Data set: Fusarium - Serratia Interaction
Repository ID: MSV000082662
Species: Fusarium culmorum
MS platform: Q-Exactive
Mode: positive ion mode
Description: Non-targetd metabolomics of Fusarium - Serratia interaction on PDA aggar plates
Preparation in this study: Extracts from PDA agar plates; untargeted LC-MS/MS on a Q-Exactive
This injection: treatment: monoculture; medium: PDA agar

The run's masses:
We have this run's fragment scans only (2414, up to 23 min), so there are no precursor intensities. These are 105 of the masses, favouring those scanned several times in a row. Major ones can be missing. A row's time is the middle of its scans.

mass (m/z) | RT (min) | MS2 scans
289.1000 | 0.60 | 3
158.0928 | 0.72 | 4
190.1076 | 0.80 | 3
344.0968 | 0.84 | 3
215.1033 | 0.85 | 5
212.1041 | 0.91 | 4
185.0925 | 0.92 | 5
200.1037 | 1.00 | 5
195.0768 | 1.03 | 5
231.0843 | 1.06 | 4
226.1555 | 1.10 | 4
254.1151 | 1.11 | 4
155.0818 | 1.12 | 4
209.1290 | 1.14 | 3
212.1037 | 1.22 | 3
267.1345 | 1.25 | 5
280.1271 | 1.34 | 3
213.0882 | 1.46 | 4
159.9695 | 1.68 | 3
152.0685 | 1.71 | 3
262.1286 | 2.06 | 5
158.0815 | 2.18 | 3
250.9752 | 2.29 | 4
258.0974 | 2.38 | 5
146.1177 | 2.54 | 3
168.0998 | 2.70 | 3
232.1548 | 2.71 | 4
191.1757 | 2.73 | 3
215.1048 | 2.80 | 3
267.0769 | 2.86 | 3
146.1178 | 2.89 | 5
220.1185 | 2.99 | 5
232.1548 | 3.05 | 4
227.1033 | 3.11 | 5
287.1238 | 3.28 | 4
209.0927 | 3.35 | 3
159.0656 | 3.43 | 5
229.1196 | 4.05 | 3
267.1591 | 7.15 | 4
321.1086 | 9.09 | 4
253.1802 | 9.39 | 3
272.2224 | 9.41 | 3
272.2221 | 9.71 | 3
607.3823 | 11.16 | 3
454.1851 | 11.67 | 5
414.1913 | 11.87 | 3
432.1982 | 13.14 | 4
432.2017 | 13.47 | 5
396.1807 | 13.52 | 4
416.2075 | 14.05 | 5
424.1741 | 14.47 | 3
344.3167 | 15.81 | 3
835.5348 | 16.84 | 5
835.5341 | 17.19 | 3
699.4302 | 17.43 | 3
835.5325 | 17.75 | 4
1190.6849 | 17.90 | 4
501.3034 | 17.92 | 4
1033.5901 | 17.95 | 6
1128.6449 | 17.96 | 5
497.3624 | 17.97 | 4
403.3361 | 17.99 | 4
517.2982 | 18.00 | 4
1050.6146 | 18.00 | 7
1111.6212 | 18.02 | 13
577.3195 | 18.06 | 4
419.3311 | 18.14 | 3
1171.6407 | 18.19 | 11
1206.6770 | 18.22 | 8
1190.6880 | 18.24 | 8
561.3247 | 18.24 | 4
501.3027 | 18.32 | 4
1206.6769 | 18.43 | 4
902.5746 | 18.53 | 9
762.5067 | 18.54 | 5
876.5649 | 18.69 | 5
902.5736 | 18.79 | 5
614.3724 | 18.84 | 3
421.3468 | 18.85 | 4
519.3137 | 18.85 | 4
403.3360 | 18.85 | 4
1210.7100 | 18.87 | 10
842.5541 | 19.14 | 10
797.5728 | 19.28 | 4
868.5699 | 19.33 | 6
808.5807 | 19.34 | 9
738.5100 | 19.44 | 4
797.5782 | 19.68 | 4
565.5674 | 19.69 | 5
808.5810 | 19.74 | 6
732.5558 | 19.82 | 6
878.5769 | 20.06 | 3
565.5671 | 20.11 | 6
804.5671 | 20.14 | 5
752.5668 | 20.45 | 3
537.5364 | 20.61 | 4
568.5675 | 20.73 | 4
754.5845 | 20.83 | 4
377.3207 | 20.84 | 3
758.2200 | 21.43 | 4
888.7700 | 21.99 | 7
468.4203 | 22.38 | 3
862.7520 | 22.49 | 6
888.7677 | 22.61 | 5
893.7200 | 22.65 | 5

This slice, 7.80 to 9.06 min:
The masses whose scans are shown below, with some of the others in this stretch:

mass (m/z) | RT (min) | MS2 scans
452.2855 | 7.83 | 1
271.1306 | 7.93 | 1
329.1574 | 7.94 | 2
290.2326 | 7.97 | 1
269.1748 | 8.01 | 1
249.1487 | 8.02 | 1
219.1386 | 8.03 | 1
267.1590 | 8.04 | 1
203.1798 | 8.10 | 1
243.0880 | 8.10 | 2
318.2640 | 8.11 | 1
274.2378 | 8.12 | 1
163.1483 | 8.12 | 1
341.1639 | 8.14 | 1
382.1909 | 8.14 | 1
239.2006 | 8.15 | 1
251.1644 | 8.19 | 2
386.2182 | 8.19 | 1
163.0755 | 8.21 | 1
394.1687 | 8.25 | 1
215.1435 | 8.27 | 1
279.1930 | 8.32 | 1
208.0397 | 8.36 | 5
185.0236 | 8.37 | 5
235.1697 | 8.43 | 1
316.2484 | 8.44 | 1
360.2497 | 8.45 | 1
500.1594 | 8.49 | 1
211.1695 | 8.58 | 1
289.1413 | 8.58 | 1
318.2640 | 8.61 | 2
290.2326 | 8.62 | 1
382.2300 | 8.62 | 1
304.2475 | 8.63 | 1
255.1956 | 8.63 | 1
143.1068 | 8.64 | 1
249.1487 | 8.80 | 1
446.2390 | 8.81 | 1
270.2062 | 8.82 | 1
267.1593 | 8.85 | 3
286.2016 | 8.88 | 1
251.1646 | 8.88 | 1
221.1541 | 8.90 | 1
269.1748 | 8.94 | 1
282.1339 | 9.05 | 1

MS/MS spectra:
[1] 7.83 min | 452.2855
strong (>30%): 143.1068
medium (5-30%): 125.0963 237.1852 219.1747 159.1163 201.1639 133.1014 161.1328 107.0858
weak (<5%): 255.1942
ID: C21H42NO9+; most likely C21H38O9 as [M+NH4]+. No structure assigned.
Peak assignments: 237.1852 C15H25O2+ | 219.1747 C15H23O+ | 201.1639 C15H21+ | 161.1328 C12H17+ | 159.1163 C12H15+ | 143.1068 C8H15O2+ | 133.1014 C10H13+ | 125.0963 C8H13O+ | 107.0858 C8H11+

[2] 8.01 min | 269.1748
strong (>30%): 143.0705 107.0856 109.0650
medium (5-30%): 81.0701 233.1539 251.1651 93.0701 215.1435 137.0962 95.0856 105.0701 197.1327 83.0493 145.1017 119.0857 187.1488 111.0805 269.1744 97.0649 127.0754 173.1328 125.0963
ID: Ion formula C15H25O4+; adduct and structure open.
Peak assignments: 269.1744 C15H25O4+ precursor | 251.1651 C15H23O3+ loss of H2O | 233.1539 C15H21O2+ loss of 2 H2O | 215.1435 C15H19O+ loss of 3 H2O | 197.1327 C15H17+ | 187.1488 C14H19+ | 173.1328 C13H17+ | 145.1017 C11H13+ | 143.0705 C7H11O3+ | 137.0962 C9H13O+ | 127.0754 C7H11O2+ | 125.0963 C8H13O+ | 119.0857 C9H11+ | 111.0805 C7H11O+ | 109.0650 C7H9O+ | 107.0856 C8H11+ | 105.0701 C8H9+ | 97.0649 C6H9O+ | 95.0856 C7H11+ | 93.0701 C7H9+ | 83.0493 C5H7O+ | 81.0701 C6H9+

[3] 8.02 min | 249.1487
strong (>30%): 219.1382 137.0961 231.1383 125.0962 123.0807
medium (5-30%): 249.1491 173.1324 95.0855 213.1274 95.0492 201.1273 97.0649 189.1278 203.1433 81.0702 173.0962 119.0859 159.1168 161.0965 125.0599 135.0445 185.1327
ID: Ion formula C15H21O3+; adduct and structure open.
Peak assignments: 249.1491 C15H21O3+ precursor | 231.1383 C15H19O2+ loss of H2O | 219.1382 C14H19O2+ loss of CH2O | 213.1274 C15H17O+ loss of 2 H2O | 203.1433 C14H19O+ loss of CH2O2 | 201.1273 C14H17O+ loss of CH4O2 | 189.1278 C13H17O+ loss of C2H4O2 | 185.1327 C14H17+ loss of CH2O2 + H2O | 173.1324 C13H17+ loss of C2H4O3 | 173.0962 C12H13O+ loss of C3H8O2 | 161.0965 C11H13O+ loss of C4H8O2 | 159.1168 C12H15+ loss of C3H6O3 | 137.0961 C9H13O+ | 135.0445 C8H7O2+ | 125.0962 C8H13O+ | 125.0599 C7H9O2+ | 123.0807 C8H11O+ | 119.0859 C9H11+ | 97.0649 C6H9O+ | 95.0855 C7H11+ | 95.0492 C6H7O+ | 81.0702 C6H9+

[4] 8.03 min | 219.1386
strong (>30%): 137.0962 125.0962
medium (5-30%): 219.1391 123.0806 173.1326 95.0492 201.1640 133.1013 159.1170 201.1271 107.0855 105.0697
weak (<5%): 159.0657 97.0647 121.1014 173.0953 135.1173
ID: Ion formula C14H19O2+; adduct and structure open.
Peak assignments: 219.1391 C14H19O2+ precursor | 201.1271 C14H17O+ loss of H2O | 173.1326 C13H17+ loss of CH2O2 | 159.1170 C12H15+ loss of C2H4O2 | 137.0962 C9H13O+ loss of C5H6O | 135.1173 C10H15+ loss of C4H4O2 | 133.1013 C10H13+ loss of C4H6O2 | 125.0962 C8H13O+ loss of C6H6O | 123.0806 C8H11O+ loss of C6H8O | 121.1014 C9H13+ loss of C5H6O2 | 107.0855 C8H11+ | 105.0697 C8H9+ | 97.0647 C6H9O+ | 95.0492 C6H7O+

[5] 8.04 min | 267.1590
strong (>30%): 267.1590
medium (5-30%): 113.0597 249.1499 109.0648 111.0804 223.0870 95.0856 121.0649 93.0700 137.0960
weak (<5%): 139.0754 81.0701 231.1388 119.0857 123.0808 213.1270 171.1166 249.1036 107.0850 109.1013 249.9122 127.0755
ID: Ion formula C15H23O4+; adduct and structure open.
Peak assignments: 267.1590 C15H23O4+ precursor | 249.1499 C15H21O3+ loss of H2O | 231.1388 C15H19O2+ loss of 2 H2O | 213.1270 C15H17O+ loss of 3 H2O | 171.1166 C13H15+ | 139.0754 C8H11O2+ | 137.0960 C9H13O+ | 127.0755 C7H11O2+ | 123.0808 C8H11O+ | 121.0649 C8H9O+ | 119.0857 C9H11+ | 113.0597 C6H9O2+ | 111.0804 C7H11O+ | 109.1013 C8H13+ | 109.0648 C7H9O+ | 107.0850 C8H11+ | 95.0856 C7H11+ | 93.0700 C7H9+ | 81.0701 C6H9+

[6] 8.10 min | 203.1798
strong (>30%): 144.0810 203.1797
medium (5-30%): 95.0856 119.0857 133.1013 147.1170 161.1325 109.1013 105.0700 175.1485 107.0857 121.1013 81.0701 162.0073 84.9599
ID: Ion formula C15H23+; adduct and structure open.
Peak assignments: 203.1797 C15H23+ precursor | 175.1485 C13H19+ loss of C2H4 | 161.1325 C12H17+ loss of C3H6 | 147.1170 C11H15+ loss of C4H8 | 133.1013 C10H13+ loss of C5H10 | 121.1013 C9H13+ loss of C6H10 | 119.0857 C9H11+ loss of C6H12 | 109.1013 C8H13+ loss of C7H10 | 107.0857 C8H11+ loss of C7H12 | 105.0700 C8H9+ loss of C7H14 | 95.0856 C7H11+ | 81.0701 C6H9+

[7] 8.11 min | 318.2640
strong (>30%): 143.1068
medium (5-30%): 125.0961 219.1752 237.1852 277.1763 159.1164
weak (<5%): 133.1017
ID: Best ion formula, uncertain: C17H36NO4+.
Peak assignments: 237.1852 C15H25O2+ | 219.1752 C15H23O+ | 159.1164 C12H15+ | 143.1068 C8H15O2+ | 133.1017 C10H13+ | 125.0961 C8H13O+

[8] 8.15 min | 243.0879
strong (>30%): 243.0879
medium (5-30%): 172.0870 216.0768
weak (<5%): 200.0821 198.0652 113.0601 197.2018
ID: C12H10N4O2, seen as [M+H]+; assigned to lumichrome, Cc1cc2nc3[nH]c(=O)[nH]c(=O)c3nc2cc1C.
Candidates for C12H10N4O2 [M+H]+, with the chance of each: lumichrome, Cc1cc2nc3[nH]c(=O)[nH]c(=O)c3nc2cc1C, p=95% | not listed, p=5%
Peak assignments: 243.0879 C12H11N4O2+ precursor | 216.0768 C11H10N3O2+ loss of HCN | 200.0821 C11H10N3O+ loss of HNCO | 172.0870 C10H10N3+ loss of C2HNO2

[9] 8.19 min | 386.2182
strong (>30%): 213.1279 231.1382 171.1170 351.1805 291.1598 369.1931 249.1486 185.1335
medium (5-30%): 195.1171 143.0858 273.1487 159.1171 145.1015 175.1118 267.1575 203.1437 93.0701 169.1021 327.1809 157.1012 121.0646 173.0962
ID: C19H32NO7+; most likely C19H28O7 as [M+NH4]+. No structure assigned.
Peak assignments: 351.1805 C19H27O6+ loss of H2O + NH3 | 327.1809 C17H27O6+ loss of C2H5NO | 291.1598 C17H23O4+ | 273.1487 C17H21O3+ | 249.1486 C15H21O3+ | 203.1437 C14H19O+ | 195.1171 C15H15+ | 185.1335 C14H17+ | 175.1118 C12H15O+ | 173.0962 C12H13O+ | 171.1170 C13H15+ | 169.1021 C13H13+ | 159.1171 C12H15+ | 157.1012 C12H13+ | 145.1015 C11H13+ | 143.0858 C11H11+ | 121.0646 C8H9O+ | 93.0701 C7H9+

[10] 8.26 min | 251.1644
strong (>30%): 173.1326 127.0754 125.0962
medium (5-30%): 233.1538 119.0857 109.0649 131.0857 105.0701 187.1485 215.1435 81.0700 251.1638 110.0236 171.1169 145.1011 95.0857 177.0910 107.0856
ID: C15H23O3+; most likely C15H22O3 as [M+H]+. No structure assigned.
Peak assignments: 251.1638 C15H23O3+ precursor | 233.1538 C15H21O2+ loss of H2O | 215.1435 C15H19O+ loss of 2 H2O | 187.1485 C14H19+ loss of CH2O2 + H2O | 177.0910 C11H13O2+ loss of C4H10O | 173.1326 C13H17+ loss of C2H6O3 | 171.1169 C13H15+ | 145.1011 C11H13+ | 131.0857 C10H11+ | 127.0754 C7H11O2+ | 125.0962 C8H13O+ | 119.0857 C9H11+ | 109.0649 C7H9O+ | 107.0856 C8H11+ | 105.0701 C8H9+ | 95.0857 C7H11+ | 81.0700 C6H9+

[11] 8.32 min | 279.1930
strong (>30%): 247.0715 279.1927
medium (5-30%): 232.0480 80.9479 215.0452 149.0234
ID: Best ion formula, uncertain: C15H28NaO3+. This ion alone may not settle the call. Much of the strong signal is not assigned to this ion.

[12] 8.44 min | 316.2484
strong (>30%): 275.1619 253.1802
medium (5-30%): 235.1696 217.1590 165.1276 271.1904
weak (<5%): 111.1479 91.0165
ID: C17H34NO4+; most likely C17H30O4 as [M+NH4]+. No structure assigned. Much of the strong signal is not assigned to this ion.

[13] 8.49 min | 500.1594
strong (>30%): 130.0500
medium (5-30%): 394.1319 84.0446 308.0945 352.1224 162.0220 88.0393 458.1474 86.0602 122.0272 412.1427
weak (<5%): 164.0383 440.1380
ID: C22H30NO10S+; most likely C22H29NO10S as [M+H]+. No structure assigned. Class: Carboxylic acids and derivatives.
Peak assignments: 458.1474 C20H28NO9S+ loss of C2H2O | 440.1380 C20H26NO8S+ loss of C2H4O2 | 412.1427 C19H26NO7S+ loss of C3H4O3 | 394.1319 C19H24NO6S+ | 308.0945 C15H18NO4S+ | 164.0383 C5H10NO3S+ | 162.0220 C5H8NO3S+ | 130.0500 C5H8NO3+ | 122.0272 C3H8NO2S+ | 88.0393 C3H6NO2+ | 86.0602 C4H8NO+ | 84.0446 C4H6NO+

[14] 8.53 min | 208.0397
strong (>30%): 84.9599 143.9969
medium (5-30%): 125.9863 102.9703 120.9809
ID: Likely calcium adduct ion: CaC7H10N3O2+.

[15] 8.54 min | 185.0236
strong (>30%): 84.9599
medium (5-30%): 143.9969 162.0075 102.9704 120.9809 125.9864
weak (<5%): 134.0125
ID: Likely calcium adduct ion: CaC5H9N2O3+.

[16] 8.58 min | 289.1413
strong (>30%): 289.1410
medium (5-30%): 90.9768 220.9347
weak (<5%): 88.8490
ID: Best ion formula, uncertain: C15H22NaO4+. This ion alone may not settle the call.

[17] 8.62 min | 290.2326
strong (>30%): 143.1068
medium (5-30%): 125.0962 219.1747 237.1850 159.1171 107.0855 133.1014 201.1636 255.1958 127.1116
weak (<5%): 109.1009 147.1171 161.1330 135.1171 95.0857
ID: C15H32NO4+; most likely C15H28O4 as [M+NH4]+. No structure assigned.
Candidates for C15H28O4 [M+NH4]+, with the chance of each: 5-hydroxyepicyclonerodiol oxide, CC1C(C2(C)CCC(C(C)(C)O)O2)C(O)CC1(C)O, p=18% | not listed, p=82%
Peak assignments: 255.1958 C15H27O3+ loss of H2O + NH3 | 237.1850 C15H25O2+ loss of 2 H2O + NH3 | 219.1747 C15H23O+ | 201.1636 C15H21+ | 161.1330 C12H17+ | 159.1171 C12H15+ | 147.1171 C11H15+ | 143.1068 C8H15O2+ | 135.1171 C10H15+ | 133.1014 C10H13+ | 127.1116 C8H15O+ | 125.0962 C8H13O+ | 109.1009 C8H13+ | 107.0855 C8H11+ | 95.0857 C7H11+

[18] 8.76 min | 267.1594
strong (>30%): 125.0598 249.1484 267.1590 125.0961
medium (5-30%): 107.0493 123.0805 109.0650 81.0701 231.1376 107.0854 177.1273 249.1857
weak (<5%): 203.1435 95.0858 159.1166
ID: Ion formula C15H23O4+; adduct and structure open.
Peak assignments: 267.1590 C15H23O4+ precursor | 249.1484 C15H21O3+ loss of H2O | 231.1376 C15H19O2+ loss of 2 H2O | 203.1435 C14H19O+ loss of CH2O2 + H2O | 177.1273 C12H17O+ loss of C3H6O3 | 159.1166 C12H15+ | 125.0961 C8H13O+ | 125.0598 C7H9O2+ | 123.0805 C8H11O+ | 109.0650 C7H9O+ | 107.0854 C8H11+ | 107.0493 C7H7O+ | 95.0858 C7H11+ | 81.0701 C6H9+

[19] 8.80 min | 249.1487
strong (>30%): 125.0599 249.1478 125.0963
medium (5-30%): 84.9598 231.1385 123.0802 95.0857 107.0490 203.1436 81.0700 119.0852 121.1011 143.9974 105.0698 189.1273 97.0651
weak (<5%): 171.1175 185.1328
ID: Ion formula C15H21O3+; adduct and structure open. Class: Organooxygen compounds.
Peak assignments: 249.1478 C15H21O3+ precursor | 231.1385 C15H19O2+ loss of H2O | 203.1436 C14H19O+ loss of CH2O2 | 189.1273 C13H17O+ loss of C2H4O2 | 185.1328 C14H17+ loss of CH2O2 + H2O | 171.1175 C13H15+ loss of C2H6O3 | 125.0963 C8H13O+ | 125.0599 C7H9O2+ | 123.0802 C8H11O+ | 121.1011 C9H13+ | 119.0852 C9H11+ | 107.0490 C7H7O+ | 105.0698 C8H9+ | 97.0651 C6H9O+ | 95.0857 C7H11+ | 81.0700 C6H9+

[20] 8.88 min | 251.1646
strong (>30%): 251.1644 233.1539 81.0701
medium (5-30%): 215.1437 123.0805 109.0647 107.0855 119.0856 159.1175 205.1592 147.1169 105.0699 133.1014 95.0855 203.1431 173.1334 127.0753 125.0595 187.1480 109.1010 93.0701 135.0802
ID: Ion formula C15H23O3+; adduct and structure open.
Peak assignments: 251.1644 C15H23O3+ precursor | 233.1539 C15H21O2+ loss of H2O | 215.1437 C15H19O+ loss of 2 H2O | 205.1592 C14H21O+ loss of CH2O2 | 203.1431 C14H19O+ loss of CH4O2 | 187.1480 C14H19+ loss of CH2O2 + H2O | 173.1334 C13H17+ loss of C2H6O3 | 159.1175 C12H15+ loss of C3H8O3 | 147.1169 C11H15+ | 135.0802 C9H11O+ | 133.1014 C10H13+ | 127.0753 C7H11O2+ | 125.0595 C7H9O2+ | 123.0805 C8H11O+ | 119.0856 C9H11+ | 109.1010 C8H13+ | 109.0647 C7H9O+ | 107.0855 C8H11+ | 105.0699 C8H9+ | 95.0855 C7H11+ | 93.0701 C7H9+ | 81.0701 C6H9+

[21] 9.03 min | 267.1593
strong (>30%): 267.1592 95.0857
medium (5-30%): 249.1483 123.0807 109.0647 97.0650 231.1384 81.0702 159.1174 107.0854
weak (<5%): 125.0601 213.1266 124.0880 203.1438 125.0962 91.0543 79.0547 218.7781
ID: C15H23O4+; most likely C15H22O4 as [M+H]+. No structure assigned.
Candidates for C15H22O4 [M+H]+, with the chance of each: Sambucinol, CC1=CC23OC4C(O)CC(C)(C4(CO)O2)C3(C)CC1, p=22% | not listed, p=78%
Peak assignments: 267.1592 C15H23O4+ precursor | 249.1483 C15H21O3+ loss of H2O | 231.1384 C15H19O2+ loss of 2 H2O | 213.1266 C15H17O+ loss of 3 H2O | 203.1438 C14H19O+ loss of CH2O2 + H2O | 159.1174 C12H15+ | 125.0962 C8H13O+ | 125.0601 C7H9O2+ | 123.0807 C8H11O+ | 109.0647 C7H9O+ | 107.0854 C8H11+ | 97.0650 C6H9O+ | 95.0857 C7H11+ | 91.0543 C7H7+ | 81.0702 C6H9+ | 79.0547 C6H7+

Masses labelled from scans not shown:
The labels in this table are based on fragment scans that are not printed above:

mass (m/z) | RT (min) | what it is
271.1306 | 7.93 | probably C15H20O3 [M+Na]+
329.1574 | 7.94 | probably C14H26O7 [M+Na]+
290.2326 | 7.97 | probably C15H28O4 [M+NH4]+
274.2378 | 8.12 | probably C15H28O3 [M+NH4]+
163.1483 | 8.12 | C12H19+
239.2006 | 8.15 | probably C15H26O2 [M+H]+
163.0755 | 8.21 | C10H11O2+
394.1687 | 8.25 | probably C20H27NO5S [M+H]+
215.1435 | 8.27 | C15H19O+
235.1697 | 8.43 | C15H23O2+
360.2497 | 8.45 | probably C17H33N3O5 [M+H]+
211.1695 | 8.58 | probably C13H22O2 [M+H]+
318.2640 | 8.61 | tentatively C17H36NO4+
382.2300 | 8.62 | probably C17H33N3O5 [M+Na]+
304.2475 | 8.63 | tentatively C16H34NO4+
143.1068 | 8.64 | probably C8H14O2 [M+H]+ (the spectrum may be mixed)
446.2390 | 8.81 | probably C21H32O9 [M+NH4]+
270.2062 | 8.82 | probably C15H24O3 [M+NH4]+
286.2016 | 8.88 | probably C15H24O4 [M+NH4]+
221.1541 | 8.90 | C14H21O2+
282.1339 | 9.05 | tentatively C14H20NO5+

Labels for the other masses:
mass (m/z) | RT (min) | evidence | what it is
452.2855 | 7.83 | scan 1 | probably C21H38O9 [M+NH4]+
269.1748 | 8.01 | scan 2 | C15H25O4+
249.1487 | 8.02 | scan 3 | C15H21O3+
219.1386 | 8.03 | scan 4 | C14H19O2+
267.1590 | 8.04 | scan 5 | C15H23O4+
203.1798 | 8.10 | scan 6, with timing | probably [M+H-2H2O]+ of the molecule that gives 239.2006 (C15H26O2)
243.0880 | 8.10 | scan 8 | lumichrome, C12H10N4O2 [M+H]+
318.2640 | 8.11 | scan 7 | tentatively C17H36NO4+
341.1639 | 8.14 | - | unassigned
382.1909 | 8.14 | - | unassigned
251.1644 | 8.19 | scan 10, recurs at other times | probably C15H22O3 [M+H]+ (perhaps background, or a peak's tail)
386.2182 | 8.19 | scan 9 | probably C19H28O7 [M+NH4]+
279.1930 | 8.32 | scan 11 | tentatively C15H28NaO3+ (the spectrum may be mixed)
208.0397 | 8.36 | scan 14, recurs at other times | probably a calcium adduct ion (perhaps background, or a peak's tail)
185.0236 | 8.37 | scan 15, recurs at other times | probably a calcium adduct ion (perhaps background, or a peak's tail)
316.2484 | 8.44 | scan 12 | probably C17H30O4 [M+NH4]+ (the spectrum may be mixed)
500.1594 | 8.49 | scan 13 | probably C22H29NO10S [M+H]+
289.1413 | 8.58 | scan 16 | tentatively C15H22NaO4+
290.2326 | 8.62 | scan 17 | probably C15H28O4 [M+NH4]+
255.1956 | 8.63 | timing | probably [M+H-H2O]+ of the molecule that gives 290.2326 (C15H28O4)
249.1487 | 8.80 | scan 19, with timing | probably [M+H-H2O]+ of the molecule that gives 267.1593 (C15H22O4)
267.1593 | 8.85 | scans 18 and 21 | probably C15H22O4 [M+H]+
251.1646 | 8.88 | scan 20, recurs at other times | C15H23O3+ (perhaps background, or a peak's tail)
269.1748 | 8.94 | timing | probably [M+H]+ of the molecule that gives 286.2016 (C15H24O4)

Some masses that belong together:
- At 8.15 min, 2 masses probably come from one molecule, C15H26O2: 239.2006 [M+H]+ and 203.1798 [M+H-2H2O]+.
- At 8.62 min, 2 masses probably come from one molecule, C15H28O4: 290.2326 [M+NH4]+ and 255.1956 [M+H-H2O]+.
- At 8.85 min, 2 masses probably come from one molecule, C15H22O4: 267.1593 [M+H]+ and 249.1487 [M+H-H2O]+.
- At 8.88 min, 2 masses probably come from one molecule, C15H24O4: 286.2016 [M+NH4]+ and 269.1748 [M+H]+.